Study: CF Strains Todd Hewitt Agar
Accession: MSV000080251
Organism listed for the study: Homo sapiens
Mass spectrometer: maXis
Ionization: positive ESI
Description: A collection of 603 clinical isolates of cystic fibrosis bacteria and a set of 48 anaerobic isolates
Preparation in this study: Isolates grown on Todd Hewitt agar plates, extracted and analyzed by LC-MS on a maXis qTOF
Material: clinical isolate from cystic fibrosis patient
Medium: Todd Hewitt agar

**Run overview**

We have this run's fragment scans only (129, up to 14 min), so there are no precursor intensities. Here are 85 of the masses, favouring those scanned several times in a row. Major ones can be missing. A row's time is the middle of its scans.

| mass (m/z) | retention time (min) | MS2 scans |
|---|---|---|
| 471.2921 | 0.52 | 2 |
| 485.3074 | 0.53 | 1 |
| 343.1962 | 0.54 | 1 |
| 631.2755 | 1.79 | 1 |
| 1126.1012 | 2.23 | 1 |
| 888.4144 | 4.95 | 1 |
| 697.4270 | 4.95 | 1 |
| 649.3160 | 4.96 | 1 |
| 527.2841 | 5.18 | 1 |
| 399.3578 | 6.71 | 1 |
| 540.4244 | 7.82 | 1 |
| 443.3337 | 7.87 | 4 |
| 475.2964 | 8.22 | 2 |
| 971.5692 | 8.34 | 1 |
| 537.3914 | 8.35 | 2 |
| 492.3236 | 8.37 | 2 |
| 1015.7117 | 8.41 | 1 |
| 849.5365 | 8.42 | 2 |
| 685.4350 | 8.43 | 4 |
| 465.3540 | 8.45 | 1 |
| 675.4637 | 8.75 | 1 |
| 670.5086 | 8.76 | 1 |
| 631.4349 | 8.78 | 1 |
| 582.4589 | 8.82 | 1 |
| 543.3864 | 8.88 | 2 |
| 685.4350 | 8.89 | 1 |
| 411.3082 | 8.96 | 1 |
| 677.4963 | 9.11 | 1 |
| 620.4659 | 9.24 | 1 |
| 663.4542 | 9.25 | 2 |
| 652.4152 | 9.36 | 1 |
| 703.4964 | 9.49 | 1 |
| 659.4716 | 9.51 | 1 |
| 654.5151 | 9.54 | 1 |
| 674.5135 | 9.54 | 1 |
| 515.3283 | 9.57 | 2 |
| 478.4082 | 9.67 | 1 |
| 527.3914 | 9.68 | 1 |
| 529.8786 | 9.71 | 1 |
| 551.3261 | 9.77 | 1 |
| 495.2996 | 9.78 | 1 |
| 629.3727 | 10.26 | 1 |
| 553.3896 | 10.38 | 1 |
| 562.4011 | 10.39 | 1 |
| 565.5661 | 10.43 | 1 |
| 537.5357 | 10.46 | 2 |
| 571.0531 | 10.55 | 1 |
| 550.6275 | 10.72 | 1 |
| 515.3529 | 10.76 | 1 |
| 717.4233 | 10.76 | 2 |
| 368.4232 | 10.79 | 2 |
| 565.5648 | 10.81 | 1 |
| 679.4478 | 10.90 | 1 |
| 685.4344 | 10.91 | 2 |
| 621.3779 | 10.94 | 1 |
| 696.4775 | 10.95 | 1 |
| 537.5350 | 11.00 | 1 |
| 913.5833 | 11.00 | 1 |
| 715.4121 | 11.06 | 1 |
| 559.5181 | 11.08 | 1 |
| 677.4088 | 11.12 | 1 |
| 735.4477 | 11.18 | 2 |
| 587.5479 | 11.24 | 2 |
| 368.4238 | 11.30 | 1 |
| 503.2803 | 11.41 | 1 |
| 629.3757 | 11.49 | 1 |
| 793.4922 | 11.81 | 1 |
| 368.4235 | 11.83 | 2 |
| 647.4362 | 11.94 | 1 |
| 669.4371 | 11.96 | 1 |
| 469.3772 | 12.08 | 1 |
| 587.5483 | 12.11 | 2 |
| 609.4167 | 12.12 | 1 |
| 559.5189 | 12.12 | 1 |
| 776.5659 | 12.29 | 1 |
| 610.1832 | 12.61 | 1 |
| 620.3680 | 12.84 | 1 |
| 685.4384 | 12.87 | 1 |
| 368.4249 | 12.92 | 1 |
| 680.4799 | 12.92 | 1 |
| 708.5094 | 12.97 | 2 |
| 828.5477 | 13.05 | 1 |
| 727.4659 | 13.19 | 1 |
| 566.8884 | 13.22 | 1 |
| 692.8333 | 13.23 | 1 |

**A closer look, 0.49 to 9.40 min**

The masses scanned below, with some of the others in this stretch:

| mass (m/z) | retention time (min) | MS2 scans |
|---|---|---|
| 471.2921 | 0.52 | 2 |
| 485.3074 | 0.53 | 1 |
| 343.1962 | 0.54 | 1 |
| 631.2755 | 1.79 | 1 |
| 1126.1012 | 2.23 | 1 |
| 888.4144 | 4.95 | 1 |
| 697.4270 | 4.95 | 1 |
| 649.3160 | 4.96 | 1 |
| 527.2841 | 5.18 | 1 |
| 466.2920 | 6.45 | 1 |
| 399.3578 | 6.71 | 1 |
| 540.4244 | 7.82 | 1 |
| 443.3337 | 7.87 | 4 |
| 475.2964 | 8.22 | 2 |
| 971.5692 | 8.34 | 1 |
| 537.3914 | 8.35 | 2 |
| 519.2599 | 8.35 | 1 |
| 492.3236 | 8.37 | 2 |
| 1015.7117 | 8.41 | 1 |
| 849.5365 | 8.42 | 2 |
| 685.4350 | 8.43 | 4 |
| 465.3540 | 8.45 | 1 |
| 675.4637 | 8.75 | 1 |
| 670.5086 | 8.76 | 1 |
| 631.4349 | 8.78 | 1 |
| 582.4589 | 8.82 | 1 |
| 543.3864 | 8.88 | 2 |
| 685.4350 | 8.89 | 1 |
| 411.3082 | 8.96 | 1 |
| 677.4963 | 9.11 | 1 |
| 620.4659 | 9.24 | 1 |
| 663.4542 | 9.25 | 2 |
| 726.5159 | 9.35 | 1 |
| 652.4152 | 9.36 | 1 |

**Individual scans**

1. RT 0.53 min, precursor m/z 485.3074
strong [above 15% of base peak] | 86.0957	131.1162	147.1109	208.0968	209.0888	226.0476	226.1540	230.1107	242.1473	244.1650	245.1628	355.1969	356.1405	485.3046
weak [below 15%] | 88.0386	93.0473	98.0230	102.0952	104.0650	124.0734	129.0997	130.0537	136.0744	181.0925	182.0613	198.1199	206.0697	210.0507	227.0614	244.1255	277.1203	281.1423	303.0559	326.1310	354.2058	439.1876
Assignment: By mass alone: 147.1109 C6H15N2O2+, 88.0386 C3H6NO2+, 86.0957 C5H12N+.

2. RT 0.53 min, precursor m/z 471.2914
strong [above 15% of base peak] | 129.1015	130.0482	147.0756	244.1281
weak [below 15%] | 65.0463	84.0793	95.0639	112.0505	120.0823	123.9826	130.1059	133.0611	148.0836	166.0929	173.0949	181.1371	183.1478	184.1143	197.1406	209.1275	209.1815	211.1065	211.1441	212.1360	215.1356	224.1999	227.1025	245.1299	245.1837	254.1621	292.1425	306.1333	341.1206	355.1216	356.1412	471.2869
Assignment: Likely formula C21H38N6O6 ([M+H]+, ion C21H39N6O6+). A better scan would help confirm this.
Annotated peaks:
471.2869 C21H39N6O6+ (precursor)
244.1281 C10H18N3O4+
224.1999 C14H26NO+
212.1360 C5H18N5O4+
211.1441 C11H19N2O2+
211.1065 C10H15N2O3+
209.1275 C11H17N2O2+
183.1478 C10H19N2O+
173.0949 C12H13O+
147.0756 C5H11N2O3+
133.0611 C4H9N2O3+
129.1015 C6H13N2O+
84.0793 C5H10N+
Structure candidates for C21H38N6O6 [M+H]+, most likely first:
CC(C)C(NC(=O)C(N)CCCCN)C(=O)N1CCCC1C(=O)NC(CCC(N)=O)C(=O)O (in silico) 0.14
other 0.86

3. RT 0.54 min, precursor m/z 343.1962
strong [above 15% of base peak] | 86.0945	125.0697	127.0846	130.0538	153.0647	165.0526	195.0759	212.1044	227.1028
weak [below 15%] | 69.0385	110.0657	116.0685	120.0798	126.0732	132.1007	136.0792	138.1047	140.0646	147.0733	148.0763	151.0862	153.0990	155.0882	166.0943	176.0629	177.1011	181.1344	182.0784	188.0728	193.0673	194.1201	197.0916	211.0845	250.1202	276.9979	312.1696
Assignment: Tentative composition C15H27N4O5+. This spectrum alone may not be enough to confirm it.
Annotated peaks:
227.1028 C10H15N2O4+
211.0845 C13H11N2O+
197.0916 C9H13N2O3+
195.0759 C9H11N2O3+
181.1344 C10H17N2O+
177.1011 C10H13N2O+
153.0647 C7H9N2O2+
151.0862 C8H11N2O+
148.0763 C9H10NO+
132.1007 C6H14NO2+
125.0697 C6H9N2O+
120.0798 C8H10N+

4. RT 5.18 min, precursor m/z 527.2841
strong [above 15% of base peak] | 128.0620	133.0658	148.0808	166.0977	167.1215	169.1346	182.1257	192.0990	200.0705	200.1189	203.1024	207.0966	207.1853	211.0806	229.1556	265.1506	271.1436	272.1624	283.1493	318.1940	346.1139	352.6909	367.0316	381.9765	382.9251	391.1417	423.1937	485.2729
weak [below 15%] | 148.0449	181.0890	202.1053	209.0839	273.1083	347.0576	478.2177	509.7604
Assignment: Mass differences fit C2H2O to 485.2729.

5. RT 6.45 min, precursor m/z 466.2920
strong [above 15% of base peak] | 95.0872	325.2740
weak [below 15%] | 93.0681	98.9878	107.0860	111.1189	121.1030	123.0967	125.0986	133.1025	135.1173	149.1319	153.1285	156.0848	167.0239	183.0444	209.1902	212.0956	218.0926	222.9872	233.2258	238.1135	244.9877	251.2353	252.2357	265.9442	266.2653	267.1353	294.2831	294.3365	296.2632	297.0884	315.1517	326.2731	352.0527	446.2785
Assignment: Lipid: LPE 17:1 (C22H44NO7P, [M+H]+). The chain is known only by its carbons and double bonds.
Annotated peaks:
325.2740 C20H37O3+
267.1353 C11H24O5P+
251.2353 C17H31O+
233.2258 C17H29+
218.0926 C9H17NO3P+
209.1902 C14H25O+
183.0444 C12H7O2+
149.1319 C11H17+
135.1173 C10H15+
107.0860 C8H11+

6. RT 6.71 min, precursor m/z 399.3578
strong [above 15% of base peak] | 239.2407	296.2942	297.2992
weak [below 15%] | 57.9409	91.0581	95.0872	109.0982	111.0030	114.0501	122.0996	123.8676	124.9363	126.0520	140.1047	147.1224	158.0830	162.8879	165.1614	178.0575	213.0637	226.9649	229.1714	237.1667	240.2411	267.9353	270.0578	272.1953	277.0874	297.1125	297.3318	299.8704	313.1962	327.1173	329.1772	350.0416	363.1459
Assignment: Likely formula C23H46N2O3 ([M+H]+, ion C23H47N2O3+). Likely class: Carboxylic acids and derivatives.
Annotated peaks:
296.2942 C19H38NO+
Structure candidates for C23H46N2O3 [M+H]+, most likely first:
pendecamaine, CCCCCCCCCCCCCCCC(=O)NCCC[N+](C)(C)CC(=O)[O-] 0.47
other 0.53

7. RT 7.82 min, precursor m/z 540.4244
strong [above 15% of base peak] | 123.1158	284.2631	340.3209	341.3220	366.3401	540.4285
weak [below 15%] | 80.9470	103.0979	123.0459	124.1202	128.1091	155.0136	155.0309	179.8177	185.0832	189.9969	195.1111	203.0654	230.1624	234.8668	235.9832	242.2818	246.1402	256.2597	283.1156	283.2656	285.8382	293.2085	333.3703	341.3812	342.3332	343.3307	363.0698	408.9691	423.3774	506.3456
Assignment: Tentative composition C31H58NO6+.
Annotated peaks:
540.4285 C31H58NO6+ (precursor)
342.3332 C21H44NO2+
340.3209 C21H42NO2+
293.2085 C18H29O3+
283.1156 C14H19O6+
242.2818 C16H36N+
123.1158 C9H15+

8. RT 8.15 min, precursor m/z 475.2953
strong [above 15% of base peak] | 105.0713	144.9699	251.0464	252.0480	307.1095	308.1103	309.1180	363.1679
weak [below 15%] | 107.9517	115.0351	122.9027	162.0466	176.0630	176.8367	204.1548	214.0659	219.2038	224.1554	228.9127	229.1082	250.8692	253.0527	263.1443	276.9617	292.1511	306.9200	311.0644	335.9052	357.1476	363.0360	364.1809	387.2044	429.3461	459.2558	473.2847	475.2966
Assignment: Tentative composition C28H44O4P+. A better scan would help confirm this.

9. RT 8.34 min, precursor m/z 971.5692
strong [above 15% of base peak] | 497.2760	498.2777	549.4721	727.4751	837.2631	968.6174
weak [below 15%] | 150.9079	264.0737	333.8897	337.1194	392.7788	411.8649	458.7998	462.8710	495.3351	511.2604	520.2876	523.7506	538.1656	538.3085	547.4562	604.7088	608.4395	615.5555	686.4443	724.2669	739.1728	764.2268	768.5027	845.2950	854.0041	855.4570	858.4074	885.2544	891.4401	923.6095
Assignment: The ion is C56H86NaO8P2+. Another ion of the same compound would help confirm this.

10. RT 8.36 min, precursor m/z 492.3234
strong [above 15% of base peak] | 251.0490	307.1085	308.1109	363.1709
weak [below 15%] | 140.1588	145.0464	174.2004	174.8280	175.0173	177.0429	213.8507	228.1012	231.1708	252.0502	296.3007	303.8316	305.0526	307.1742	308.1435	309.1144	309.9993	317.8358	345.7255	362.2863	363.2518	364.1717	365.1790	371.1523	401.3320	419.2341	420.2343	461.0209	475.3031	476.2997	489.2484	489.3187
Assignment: Tentative composition C28H47NO4P+. Likely class: Organic phosphoric acids and derivatives.
Annotated peaks:
419.2341 C24H36O4P+ (loss of C4H11N)
363.1709 C20H28O4P+
307.1085 C16H20O4P+

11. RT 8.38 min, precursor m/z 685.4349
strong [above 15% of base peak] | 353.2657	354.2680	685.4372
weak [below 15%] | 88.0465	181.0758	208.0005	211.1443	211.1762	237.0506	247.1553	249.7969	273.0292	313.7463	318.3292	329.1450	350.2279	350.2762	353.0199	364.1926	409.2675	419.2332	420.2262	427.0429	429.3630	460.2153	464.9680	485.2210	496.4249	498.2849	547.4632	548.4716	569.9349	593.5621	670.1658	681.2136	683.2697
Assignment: Tentative composition C42H63NaO4P+. Another ion of the same compound would help confirm this.

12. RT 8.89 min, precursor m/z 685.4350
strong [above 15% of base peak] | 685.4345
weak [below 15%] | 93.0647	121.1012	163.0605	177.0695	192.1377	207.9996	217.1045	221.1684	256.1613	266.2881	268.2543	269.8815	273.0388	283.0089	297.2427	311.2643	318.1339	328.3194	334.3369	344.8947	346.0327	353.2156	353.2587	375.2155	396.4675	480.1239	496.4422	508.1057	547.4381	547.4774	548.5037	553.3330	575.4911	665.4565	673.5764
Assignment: Tentative composition C42H63NaO4P+. Another ion of the same compound would help confirm this.

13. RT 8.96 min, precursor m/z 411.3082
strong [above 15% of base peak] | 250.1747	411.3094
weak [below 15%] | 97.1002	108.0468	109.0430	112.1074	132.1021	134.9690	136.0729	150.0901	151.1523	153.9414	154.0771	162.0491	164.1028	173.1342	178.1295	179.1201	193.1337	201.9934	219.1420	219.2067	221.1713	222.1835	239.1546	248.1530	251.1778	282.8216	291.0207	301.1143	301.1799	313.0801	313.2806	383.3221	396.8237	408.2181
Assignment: Tentative composition C22H44NaO5+. Another ion of the same compound would help confirm this.

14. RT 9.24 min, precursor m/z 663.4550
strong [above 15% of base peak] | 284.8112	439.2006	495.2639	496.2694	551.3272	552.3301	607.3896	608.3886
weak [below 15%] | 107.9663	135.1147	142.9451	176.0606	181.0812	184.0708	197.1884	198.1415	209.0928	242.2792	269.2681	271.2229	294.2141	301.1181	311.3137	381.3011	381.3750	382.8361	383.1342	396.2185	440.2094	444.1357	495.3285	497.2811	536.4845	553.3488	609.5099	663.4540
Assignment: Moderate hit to Tris(2,4-di-tert-butylphenyl)phosphate, CC(C)(C)c1ccc(OP(=O)(Oc2ccc(C(C)(C)C)cc2C(C)(C)C)Oc2ccc(C(C)(C)C)cc2C(C)(C)C)c(C(C)(C)C)c1; C42H63O4P as [M+H]+. The formula is firmer than the structure. Belongs to Organic phosphoric acids and derivatives.
Annotated peaks:
663.4540 C42H64O4P+ (precursor)
607.3896 C38H56O4P+ (loss of C4H8)
551.3272 C34H48O4P+
495.2639 C30H40O4P+
439.2006 C26H32O4P+

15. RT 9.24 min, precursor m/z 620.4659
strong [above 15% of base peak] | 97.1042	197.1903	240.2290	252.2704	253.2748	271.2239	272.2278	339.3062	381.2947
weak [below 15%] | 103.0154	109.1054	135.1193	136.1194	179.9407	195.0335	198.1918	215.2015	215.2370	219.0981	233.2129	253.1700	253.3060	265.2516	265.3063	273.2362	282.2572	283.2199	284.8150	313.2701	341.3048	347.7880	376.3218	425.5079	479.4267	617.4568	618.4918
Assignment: Tentative composition C33H67NO7P+. Likely class: Glycerophospholipids.
Annotated peaks:
341.3048 C21H41O3+
339.3062 C25H39+
313.2701 C19H37O3+
271.2239 C16H31O3+
265.2516 C18H33O+
215.2370 C14H31O+
215.2015 C13H27O2+
197.1903 C13H25O+

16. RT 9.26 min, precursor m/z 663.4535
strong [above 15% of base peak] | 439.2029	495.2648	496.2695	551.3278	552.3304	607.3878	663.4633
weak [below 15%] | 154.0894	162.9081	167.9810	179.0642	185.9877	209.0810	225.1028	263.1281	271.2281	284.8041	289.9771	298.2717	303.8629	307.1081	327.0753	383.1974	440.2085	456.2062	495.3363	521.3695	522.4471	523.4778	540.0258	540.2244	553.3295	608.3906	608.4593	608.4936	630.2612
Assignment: Level 3: C42H63O4P | [M+H]+ | Tris(2,4-di-tert-butylphenyl)phosphate or isomer | CC(C)(C)c1ccc(OP(=O)(Oc2ccc(C(C)(C)C)cc2C(C)(C)C)Oc2ccc(C(C)(C)C)cc2C(C)(C)C)c(C(C)(C)C)c1. Compound class: Organic acids and derivatives > Organic phosphoric acids and derivatives.
Annotated peaks:
607.3878 C38H56O4P+ (loss of C4H8)
551.3278 C34H48O4P+
495.2648 C30H40O4P+
439.2029 C26H32O4P+
327.0753 C18H16O4P+

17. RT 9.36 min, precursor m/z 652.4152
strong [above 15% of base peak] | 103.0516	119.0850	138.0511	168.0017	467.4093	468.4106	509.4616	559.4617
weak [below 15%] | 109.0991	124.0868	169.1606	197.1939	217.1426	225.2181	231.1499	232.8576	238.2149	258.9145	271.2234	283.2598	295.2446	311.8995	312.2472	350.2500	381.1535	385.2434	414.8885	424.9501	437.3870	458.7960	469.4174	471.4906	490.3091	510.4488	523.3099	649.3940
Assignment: Lipid: PS 26:0 (C32H62NO10P, [M+H]+). Sum composition; the individual chains are not resolved.
Annotated peaks:
510.4488 C31H60NO4+
490.3091 C21H49NO9P+
467.4093 C29H55O4+
350.2500 C17H36NO6+
283.2598 C18H35O2+
238.2149 C15H28NO+
217.1426 C11H21O4+
119.0850 C9H11+

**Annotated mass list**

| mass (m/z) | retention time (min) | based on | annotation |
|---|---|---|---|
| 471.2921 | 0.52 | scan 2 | probably C21H38N6O6 [M+H]+ |
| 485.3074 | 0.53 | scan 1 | not assigned |
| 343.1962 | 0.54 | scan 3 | tentatively C15H27N4O5+ |
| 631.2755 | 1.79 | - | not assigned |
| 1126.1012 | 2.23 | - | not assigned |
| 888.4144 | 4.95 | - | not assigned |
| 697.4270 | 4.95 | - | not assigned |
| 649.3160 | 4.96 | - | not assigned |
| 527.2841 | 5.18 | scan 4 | not assigned |
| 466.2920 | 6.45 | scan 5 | LPE 17:1, C22H44NO7P [M+H]+ |
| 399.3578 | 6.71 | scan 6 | probably C23H46N2O3 [M+H]+ |
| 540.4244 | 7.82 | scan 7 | tentatively C31H58NO6+ |
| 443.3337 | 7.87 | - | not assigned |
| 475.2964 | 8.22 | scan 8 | tentatively C28H44O4P+ |
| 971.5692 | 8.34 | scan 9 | probably C56H86NaO8P2+ |
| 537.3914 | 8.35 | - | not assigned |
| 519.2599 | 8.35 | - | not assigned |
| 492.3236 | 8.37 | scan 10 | tentatively C28H47NO4P+ |
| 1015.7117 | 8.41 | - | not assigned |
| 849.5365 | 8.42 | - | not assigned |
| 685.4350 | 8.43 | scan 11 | tentatively C42H63NaO4P+ |
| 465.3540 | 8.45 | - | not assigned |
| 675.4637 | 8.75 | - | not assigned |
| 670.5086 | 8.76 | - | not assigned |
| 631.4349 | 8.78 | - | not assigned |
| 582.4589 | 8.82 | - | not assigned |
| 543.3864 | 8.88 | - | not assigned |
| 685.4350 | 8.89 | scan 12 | tentatively C42H63NaO4P+ |
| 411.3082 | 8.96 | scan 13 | tentatively C22H44NaO5+ |
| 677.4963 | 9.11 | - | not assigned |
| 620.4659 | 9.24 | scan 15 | tentatively C33H67NO7P+ |
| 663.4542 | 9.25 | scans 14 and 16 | tentatively Tris(2,4-di-tert-butylphenyl)phosphate or an isomer, C42H63O4P [M+H]+, usually a lab contaminant |
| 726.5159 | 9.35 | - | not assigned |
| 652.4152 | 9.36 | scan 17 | PS 26:0, C32H62NO10P [M+H]+ |